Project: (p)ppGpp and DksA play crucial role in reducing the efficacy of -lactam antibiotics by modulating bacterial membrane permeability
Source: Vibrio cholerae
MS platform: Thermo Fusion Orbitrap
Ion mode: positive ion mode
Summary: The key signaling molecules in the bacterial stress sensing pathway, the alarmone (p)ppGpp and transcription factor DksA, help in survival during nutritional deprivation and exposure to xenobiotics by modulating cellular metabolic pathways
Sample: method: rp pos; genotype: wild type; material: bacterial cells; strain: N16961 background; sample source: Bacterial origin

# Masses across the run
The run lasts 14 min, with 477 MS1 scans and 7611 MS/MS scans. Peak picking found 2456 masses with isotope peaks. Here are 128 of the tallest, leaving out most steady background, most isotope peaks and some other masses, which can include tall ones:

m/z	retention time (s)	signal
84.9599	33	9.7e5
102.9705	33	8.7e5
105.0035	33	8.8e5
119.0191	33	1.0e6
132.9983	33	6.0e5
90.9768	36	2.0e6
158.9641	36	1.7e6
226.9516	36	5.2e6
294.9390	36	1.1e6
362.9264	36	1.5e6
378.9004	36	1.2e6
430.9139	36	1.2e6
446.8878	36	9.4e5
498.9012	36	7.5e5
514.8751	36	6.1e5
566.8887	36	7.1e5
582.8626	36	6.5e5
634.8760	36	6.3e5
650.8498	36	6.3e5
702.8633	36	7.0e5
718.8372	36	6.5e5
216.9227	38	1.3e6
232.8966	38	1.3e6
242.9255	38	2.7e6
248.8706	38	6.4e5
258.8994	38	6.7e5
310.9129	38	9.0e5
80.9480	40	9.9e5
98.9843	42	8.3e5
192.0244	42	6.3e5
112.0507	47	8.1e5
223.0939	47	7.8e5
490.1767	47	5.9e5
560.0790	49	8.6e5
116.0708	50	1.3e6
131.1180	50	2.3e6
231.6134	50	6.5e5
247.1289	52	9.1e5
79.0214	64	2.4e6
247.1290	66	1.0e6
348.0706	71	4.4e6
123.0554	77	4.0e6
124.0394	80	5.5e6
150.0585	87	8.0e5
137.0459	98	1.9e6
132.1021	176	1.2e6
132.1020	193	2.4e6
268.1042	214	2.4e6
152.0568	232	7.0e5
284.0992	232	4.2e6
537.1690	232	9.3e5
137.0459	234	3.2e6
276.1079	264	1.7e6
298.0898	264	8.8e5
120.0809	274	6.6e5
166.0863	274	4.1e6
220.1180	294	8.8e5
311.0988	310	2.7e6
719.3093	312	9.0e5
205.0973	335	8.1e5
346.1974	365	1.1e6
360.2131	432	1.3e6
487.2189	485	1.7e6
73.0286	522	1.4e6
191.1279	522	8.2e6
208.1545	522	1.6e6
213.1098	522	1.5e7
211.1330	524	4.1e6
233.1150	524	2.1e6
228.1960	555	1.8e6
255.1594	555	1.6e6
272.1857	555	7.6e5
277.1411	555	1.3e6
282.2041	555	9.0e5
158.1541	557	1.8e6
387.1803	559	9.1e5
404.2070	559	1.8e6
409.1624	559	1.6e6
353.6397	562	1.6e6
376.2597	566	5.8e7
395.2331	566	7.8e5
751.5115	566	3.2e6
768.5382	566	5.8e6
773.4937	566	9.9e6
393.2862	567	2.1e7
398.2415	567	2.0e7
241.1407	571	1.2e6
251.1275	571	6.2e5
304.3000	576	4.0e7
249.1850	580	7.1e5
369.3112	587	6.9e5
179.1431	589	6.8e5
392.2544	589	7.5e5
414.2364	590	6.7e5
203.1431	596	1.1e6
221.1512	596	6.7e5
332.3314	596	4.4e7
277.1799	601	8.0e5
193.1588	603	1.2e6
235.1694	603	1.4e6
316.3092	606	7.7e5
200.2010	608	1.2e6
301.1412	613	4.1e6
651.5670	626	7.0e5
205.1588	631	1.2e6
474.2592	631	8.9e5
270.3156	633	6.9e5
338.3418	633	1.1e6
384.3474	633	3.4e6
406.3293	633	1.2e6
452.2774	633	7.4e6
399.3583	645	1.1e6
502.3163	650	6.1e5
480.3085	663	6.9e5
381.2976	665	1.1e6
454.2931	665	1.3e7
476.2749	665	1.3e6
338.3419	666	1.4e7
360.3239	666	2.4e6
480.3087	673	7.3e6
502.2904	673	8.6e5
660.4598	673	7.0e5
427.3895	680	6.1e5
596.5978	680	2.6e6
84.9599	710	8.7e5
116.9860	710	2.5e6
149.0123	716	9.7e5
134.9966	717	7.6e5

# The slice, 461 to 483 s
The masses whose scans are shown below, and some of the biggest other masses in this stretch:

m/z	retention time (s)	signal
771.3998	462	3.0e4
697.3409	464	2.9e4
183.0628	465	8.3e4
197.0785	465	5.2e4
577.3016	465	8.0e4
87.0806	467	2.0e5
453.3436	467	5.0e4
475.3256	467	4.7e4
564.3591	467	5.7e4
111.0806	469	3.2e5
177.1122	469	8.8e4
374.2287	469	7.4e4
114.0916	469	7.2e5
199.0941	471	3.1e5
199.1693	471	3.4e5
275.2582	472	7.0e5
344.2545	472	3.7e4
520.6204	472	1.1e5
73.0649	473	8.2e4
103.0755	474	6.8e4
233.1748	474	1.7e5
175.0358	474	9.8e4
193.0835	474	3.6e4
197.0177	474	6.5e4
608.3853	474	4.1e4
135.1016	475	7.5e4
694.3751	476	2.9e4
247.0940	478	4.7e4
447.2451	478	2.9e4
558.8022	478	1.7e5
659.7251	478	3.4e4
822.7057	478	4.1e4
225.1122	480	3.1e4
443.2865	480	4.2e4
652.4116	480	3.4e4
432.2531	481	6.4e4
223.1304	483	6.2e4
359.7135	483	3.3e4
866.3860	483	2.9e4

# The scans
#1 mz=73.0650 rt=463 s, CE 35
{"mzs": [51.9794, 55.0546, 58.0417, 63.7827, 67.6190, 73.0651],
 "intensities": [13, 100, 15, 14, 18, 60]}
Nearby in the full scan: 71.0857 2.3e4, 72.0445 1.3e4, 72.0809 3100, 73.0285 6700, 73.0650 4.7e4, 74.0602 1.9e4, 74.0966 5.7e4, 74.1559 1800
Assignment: Composition C4H9O+; not identified further.
Chance of each structure for C4H8O [M+H]+: 0.33 2-methylpropanal, CC(C)C=O; 0.13 Butanone, CCC(C)=O; 0.08 Butanal, CCCC=O; 0.46 something else
Annotated peaks: 55.0546 = C4H7+ loss of H2O; 73.0651 = precursor

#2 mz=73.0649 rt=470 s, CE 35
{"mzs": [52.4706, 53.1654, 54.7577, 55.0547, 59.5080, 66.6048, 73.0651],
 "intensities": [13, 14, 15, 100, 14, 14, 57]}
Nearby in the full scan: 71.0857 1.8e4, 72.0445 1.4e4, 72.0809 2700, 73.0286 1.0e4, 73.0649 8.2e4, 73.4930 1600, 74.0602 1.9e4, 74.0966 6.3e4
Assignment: Composition C4H9O+; not identified further. This scan alone may not settle the call.
Chance of each structure for C4H8O [M+H]+: 0.13 2-methylpropanal, CC(C)C=O; 0.06 Butanone, CCC(C)=O; 0.03 Butanal, CCCC=O; 0.78 something else
Annotated peaks: 55.0547 = C4H7+ loss of H2O; 73.0651 = precursor

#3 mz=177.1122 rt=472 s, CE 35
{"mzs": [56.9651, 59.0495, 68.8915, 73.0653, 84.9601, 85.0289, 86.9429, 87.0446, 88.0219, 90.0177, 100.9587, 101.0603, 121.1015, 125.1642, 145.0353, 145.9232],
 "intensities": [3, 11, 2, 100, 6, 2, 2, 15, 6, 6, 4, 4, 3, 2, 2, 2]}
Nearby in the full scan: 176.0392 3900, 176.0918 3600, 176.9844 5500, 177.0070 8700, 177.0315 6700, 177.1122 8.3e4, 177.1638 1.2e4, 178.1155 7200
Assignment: C8H17O4+; most likely C8H16O4 as [M+H]+. No structure assigned.
Annotated peaks: 59.0495 = C3H7O+ loss of C5H10O3; 73.0653 = C4H9O+ loss of C4H8O3; 87.0446 = C4H7O2+ loss of C4H10O2; 101.0603 = C5H9O2+ loss of C3H8O2

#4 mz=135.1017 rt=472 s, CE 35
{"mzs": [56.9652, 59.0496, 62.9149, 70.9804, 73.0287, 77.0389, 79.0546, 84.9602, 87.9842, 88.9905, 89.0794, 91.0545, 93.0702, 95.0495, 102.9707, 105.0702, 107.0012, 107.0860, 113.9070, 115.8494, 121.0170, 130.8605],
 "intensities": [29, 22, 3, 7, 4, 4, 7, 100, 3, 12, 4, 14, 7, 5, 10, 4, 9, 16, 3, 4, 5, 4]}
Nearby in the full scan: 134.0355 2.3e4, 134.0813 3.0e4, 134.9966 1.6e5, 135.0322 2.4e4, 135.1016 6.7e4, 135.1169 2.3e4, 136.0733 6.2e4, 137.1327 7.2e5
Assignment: Tentative composition C6H15O3+. Some main peaks are unassigned, so the spectrum may be mixed. The spectrum may be mixed.

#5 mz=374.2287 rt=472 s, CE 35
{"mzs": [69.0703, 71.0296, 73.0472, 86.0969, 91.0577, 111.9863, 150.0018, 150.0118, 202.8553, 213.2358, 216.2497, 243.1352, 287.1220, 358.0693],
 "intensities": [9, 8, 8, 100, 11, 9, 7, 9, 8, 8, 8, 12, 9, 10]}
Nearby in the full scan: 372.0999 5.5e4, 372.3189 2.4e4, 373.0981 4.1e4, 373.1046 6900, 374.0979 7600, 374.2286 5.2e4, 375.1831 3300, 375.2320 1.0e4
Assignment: [M+H]+ of C17H31N3O6; a weak lead is CC(C)CC(NC(=O)C(CC(C)C)NC(=O)CCC(N)C(=O)O)C(=O)O or something close to it. Class: Carboxylic acids and derivatives. This scan alone may not settle the call.
Chance of each structure for C17H31N3O6 [M+H]+: 0.37 CC(C)CC(NC(=O)C(CC(C)C)NC(=O)CCC(N)C(=O)O)C(=O)O; 0.03 CCCCC(NC(=O)C(CC(C)C)NC(=O)CCC(N)C(=O)O)C(=O)O; 0.60 something else
Annotated peaks: 69.0703 = C5H9+; 86.0969 = C5H12N+; 243.1352 = C11H19N2O4+ loss of C6H13NO2

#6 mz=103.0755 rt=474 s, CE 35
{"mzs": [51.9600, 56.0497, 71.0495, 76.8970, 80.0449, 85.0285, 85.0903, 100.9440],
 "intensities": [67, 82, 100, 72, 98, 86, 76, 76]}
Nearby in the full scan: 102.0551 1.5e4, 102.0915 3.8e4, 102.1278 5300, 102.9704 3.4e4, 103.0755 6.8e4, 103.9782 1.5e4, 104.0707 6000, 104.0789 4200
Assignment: C5H11O2+; most likely C5H10O2 as [M+H]+. No structure assigned. Some main peaks are unassigned, so the spectrum may be mixed.

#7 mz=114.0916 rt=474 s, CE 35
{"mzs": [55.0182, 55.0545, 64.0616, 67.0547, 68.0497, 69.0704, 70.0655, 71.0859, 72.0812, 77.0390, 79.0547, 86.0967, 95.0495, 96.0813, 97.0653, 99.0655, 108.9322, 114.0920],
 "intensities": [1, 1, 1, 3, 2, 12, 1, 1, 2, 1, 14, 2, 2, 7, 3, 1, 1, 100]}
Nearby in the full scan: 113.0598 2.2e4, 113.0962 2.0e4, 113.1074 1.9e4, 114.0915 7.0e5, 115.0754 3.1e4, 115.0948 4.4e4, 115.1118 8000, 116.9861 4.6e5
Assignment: Composition C6H12NO+; not identified further.
Annotated peaks: 55.0182 = C3H3O+ loss of C3H9N; 55.0545 = C4H7+ loss of C2H5NO; 67.0547 = C5H7+ loss of CH5NO; 68.0497 = C4H6N+ loss of C2H6O; 69.0704 = C5H9+ loss of CH3NO; 70.0655 = C4H8N+ loss of C2H4O; 71.0859 = C5H11+ loss of HNCO; 72.0812 = C4H10N+ loss of C2H2O; 79.0547 = C6H7+ loss of H2O + NH3; 86.0967 = C5H12N+ loss of CO; 96.0813 = C6H10N+ loss of H2O; 97.0653 = C6H9O+ loss of NH3; 114.0920 = precursor

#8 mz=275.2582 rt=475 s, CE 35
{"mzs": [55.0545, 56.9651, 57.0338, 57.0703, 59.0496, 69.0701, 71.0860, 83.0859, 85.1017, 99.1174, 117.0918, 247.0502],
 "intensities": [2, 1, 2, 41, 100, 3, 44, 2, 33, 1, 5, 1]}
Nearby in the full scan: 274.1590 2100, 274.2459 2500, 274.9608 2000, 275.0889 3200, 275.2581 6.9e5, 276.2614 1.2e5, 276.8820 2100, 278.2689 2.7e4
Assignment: C16H35O3+; most likely C16H34O3 as [M+H]+. No structure assigned.
Chance of each structure for C16H34O3 [M+H]+: 0.11 1-(1-decoxypropan-2-yloxy)propan-2-ol, CCCCCCCCCCOCC(C)OCC(C)O; 0.08 CC(C)CCCC(C)CCOCC(C)OCC(C)O (in silico); 0.81 something else
Annotated peaks: 57.0703 = C4H9+; 59.0496 = C3H7O+; 71.0860 = C5H11+; 85.1017 = C6H13+ loss of C10H22O3; 117.0918 = C6H13O2+ loss of C10H22O

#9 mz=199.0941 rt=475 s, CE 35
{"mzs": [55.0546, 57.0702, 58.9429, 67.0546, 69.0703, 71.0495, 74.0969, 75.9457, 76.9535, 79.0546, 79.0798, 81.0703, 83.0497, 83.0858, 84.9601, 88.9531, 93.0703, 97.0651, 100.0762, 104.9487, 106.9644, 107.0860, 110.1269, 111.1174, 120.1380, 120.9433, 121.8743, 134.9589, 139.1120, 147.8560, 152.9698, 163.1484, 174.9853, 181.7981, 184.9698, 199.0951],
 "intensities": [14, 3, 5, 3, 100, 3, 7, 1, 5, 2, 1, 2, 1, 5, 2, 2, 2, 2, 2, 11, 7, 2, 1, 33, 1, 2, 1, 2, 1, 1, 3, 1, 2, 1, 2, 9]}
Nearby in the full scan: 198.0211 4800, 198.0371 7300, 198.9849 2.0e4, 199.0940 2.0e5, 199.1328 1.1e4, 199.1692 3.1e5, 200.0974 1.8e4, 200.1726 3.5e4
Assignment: Comes out with scan 3, and the two masses fit one molecule, C8H16O4, as [M+H]+ there and [M+Na]+ here. So this ion is probably C8H16NaO4+.
Annotated peaks: 55.0546 = C4H7+ loss of C4H9NaO4; 69.0703 = C5H9+ loss of C3H7NaO4; 83.0858 = C6H11+ loss of C2H5NaO4; 199.0951 = precursor

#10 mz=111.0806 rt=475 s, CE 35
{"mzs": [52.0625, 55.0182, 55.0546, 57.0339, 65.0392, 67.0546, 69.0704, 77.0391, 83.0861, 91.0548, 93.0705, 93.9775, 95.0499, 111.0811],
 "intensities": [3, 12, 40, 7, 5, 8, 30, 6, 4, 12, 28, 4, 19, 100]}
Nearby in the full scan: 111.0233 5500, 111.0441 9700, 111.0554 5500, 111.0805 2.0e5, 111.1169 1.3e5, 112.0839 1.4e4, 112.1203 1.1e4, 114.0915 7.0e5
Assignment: Composition C7H11O+; not identified further.
Annotated peaks: 55.0182 = C3H3O+ loss of C4H8; 55.0546 = C4H7+ loss of C3H4O; 57.0339 = C3H5O+ loss of C4H6; 65.0392 = C5H5+ loss of C2H6O; 67.0546 = C5H7+ loss of C2H4O; 69.0704 = C5H9+ loss of C2H2O; 77.0391 = C6H5+; 83.0861 = C6H11+ loss of CO; 93.0705 = C7H9+ loss of H2O; 95.0499 = C6H7O+ loss of CH4; 111.0811 = precursor

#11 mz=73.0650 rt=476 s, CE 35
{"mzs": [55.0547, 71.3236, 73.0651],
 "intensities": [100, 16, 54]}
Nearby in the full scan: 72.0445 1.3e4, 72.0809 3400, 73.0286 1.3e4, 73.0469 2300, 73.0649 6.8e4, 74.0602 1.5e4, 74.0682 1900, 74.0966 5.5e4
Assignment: Composition C4H9O+; not identified further. This scan alone may not settle the call.
Chance of each structure for C4H8O [M+H]+: 0.13 2-methylpropanal, CC(C)C=O; 0.07 Butanone, CCC(C)=O; 0.04 Butanal, CCCC=O; 0.76 something else
Annotated peaks: 55.0547 = C4H7+ loss of H2O; 73.0651 = precursor

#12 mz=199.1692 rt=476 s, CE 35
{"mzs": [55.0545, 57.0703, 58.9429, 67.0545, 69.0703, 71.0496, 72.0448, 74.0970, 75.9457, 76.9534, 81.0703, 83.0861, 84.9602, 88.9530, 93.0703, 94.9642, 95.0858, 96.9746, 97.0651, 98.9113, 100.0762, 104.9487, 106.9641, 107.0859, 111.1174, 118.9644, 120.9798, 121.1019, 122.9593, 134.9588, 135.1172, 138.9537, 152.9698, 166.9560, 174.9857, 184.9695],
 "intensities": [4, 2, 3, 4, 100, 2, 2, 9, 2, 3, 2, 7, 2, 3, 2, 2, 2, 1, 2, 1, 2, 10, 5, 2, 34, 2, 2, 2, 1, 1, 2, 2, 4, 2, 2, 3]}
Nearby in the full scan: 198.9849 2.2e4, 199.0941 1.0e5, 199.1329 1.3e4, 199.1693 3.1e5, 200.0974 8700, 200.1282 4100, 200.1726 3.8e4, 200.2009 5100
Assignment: Composition C12H23O2+; not identified further.
Annotated peaks: 55.0545 = C4H7+ loss of C8H16O2; 69.0703 = C5H9+ loss of C7H14O2; 83.0861 = C6H11+ loss of C6H12O2; 111.1174 = C8H15+ loss of C4H8O2

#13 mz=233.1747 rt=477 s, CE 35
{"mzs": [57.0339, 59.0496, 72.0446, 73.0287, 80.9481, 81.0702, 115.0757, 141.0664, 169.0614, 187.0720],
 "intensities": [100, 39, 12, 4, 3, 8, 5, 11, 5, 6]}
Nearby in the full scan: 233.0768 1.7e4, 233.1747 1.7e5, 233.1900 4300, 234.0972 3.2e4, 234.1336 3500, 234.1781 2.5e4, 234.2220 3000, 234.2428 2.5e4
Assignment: Composition C12H25O4+; not identified further.
Annotated peaks: 57.0339 = C3H5O+ loss of C9H20O3; 59.0496 = C3H7O+ loss of C9H18O3; 81.0702 = C6H9+; 115.0757 = C6H11O2+ loss of C6H14O2

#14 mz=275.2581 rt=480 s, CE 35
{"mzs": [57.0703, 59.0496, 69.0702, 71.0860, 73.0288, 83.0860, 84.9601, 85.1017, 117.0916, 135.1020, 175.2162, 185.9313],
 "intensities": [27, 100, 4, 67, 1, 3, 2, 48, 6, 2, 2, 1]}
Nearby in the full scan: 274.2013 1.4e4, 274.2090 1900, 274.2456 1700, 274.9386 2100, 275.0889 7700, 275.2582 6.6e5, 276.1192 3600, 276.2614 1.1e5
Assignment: C16H35O3+; most likely C16H34O3 as [M+H]+. No structure assigned.
Chance of each structure for C16H34O3 [M+H]+: 0.11 1-(1-decoxypropan-2-yloxy)propan-2-ol, CCCCCCCCCCOCC(C)OCC(C)O; 0.08 CC(C)CCCC(C)CCOCC(C)OCC(C)O (in silico); 0.81 something else
Annotated peaks: 57.0703 = C4H9+; 59.0496 = C3H7O+; 69.0702 = C5H9+; 71.0860 = C5H11+; 85.1017 = C6H13+ loss of C10H22O3; 117.0916 = C6H13O2+ loss of C10H22O

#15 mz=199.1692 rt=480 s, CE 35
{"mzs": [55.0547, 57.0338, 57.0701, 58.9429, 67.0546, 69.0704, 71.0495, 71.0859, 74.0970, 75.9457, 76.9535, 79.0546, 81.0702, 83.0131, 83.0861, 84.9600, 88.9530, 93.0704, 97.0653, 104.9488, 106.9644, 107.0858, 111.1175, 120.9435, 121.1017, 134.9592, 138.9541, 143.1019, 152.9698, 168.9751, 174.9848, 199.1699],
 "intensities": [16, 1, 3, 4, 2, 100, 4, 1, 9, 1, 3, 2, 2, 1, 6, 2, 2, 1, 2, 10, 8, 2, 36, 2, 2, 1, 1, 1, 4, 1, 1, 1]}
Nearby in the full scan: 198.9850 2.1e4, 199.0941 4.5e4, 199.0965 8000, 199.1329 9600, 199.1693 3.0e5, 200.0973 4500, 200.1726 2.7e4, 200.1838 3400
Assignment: Composition C12H23O2+; not identified further.
Annotated peaks: 55.0547 = C4H7+ loss of C8H16O2; 69.0704 = C5H9+ loss of C7H14O2; 71.0495 = C4H7O+ loss of C8H16O; 83.0861 = C6H11+ loss of C6H12O2; 111.1175 = C8H15+ loss of C4H8O2; 199.1699 = precursor

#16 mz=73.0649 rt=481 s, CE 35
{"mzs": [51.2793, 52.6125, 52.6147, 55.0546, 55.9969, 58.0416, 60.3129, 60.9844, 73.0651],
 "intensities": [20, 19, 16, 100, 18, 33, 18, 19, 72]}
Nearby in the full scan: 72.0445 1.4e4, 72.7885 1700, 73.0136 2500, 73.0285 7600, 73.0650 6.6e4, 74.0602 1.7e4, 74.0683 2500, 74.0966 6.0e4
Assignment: Composition C4H9O+; not identified further.
Chance of each structure for C4H8O [M+H]+: 0.31 2-methylpropanal, CC(C)C=O; 0.13 Butanone, CCC(C)=O; 0.05 Butanal, CCCC=O; 0.51 something else
Annotated peaks: 55.0546 = C4H7+ loss of H2O; 73.0651 = precursor

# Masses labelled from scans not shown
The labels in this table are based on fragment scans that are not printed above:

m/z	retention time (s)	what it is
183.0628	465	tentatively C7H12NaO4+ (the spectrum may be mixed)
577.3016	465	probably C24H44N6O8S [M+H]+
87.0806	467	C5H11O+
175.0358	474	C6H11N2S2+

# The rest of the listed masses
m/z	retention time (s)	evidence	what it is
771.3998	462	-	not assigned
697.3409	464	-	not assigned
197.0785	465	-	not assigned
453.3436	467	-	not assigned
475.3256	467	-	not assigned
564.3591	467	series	probably an ethoxylated polymer, one of a series with steps of C2H4O
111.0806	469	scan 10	C7H11O+
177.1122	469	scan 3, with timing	probably [M+H]+ of the molecule that gives 199.0941 (C8H16O4)
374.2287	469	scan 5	tentatively CC(C)CC(NC(=O)C(CC(C)C)NC(=O)CCC(N)C(=O)O)C(=O)O or an isomer, C17H31N3O6 [M+H]+
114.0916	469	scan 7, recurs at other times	C6H12NO+ (perhaps background, or a peak's tail)
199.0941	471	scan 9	probably C8H16O4 [M+Na]+ (the spectrum may be mixed)
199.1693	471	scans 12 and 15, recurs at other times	C12H23O2+ (perhaps background, or a peak's tail)
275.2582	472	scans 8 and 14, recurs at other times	probably C16H34O3 [M+H]+ (perhaps background, or a peak's tail)
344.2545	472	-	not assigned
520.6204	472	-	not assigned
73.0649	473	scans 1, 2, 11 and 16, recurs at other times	C4H9O+ (perhaps background, or a peak's tail)
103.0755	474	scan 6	probably C5H10O2 [M+H]+ (the spectrum may be mixed)
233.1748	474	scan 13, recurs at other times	C12H25O4+ (perhaps background, or a peak's tail)
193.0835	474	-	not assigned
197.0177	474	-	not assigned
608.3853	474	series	probably an ethoxylated polymer, one of a series with steps of C2H4O
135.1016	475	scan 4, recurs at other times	tentatively C6H15O3+ (the spectrum may be mixed) (perhaps background, or a peak's tail)
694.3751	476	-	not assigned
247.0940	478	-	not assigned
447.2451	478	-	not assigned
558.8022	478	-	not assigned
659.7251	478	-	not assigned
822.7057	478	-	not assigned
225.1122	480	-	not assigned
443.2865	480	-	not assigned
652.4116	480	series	probably an ethoxylated polymer, one of a series with steps of C2H4O
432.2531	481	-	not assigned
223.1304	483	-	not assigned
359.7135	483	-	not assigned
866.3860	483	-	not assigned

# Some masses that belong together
- At 471 s, 2 masses probably come from one molecule, C8H16O4: 199.0941 [M+Na]+ and 177.1122 [M+H]+.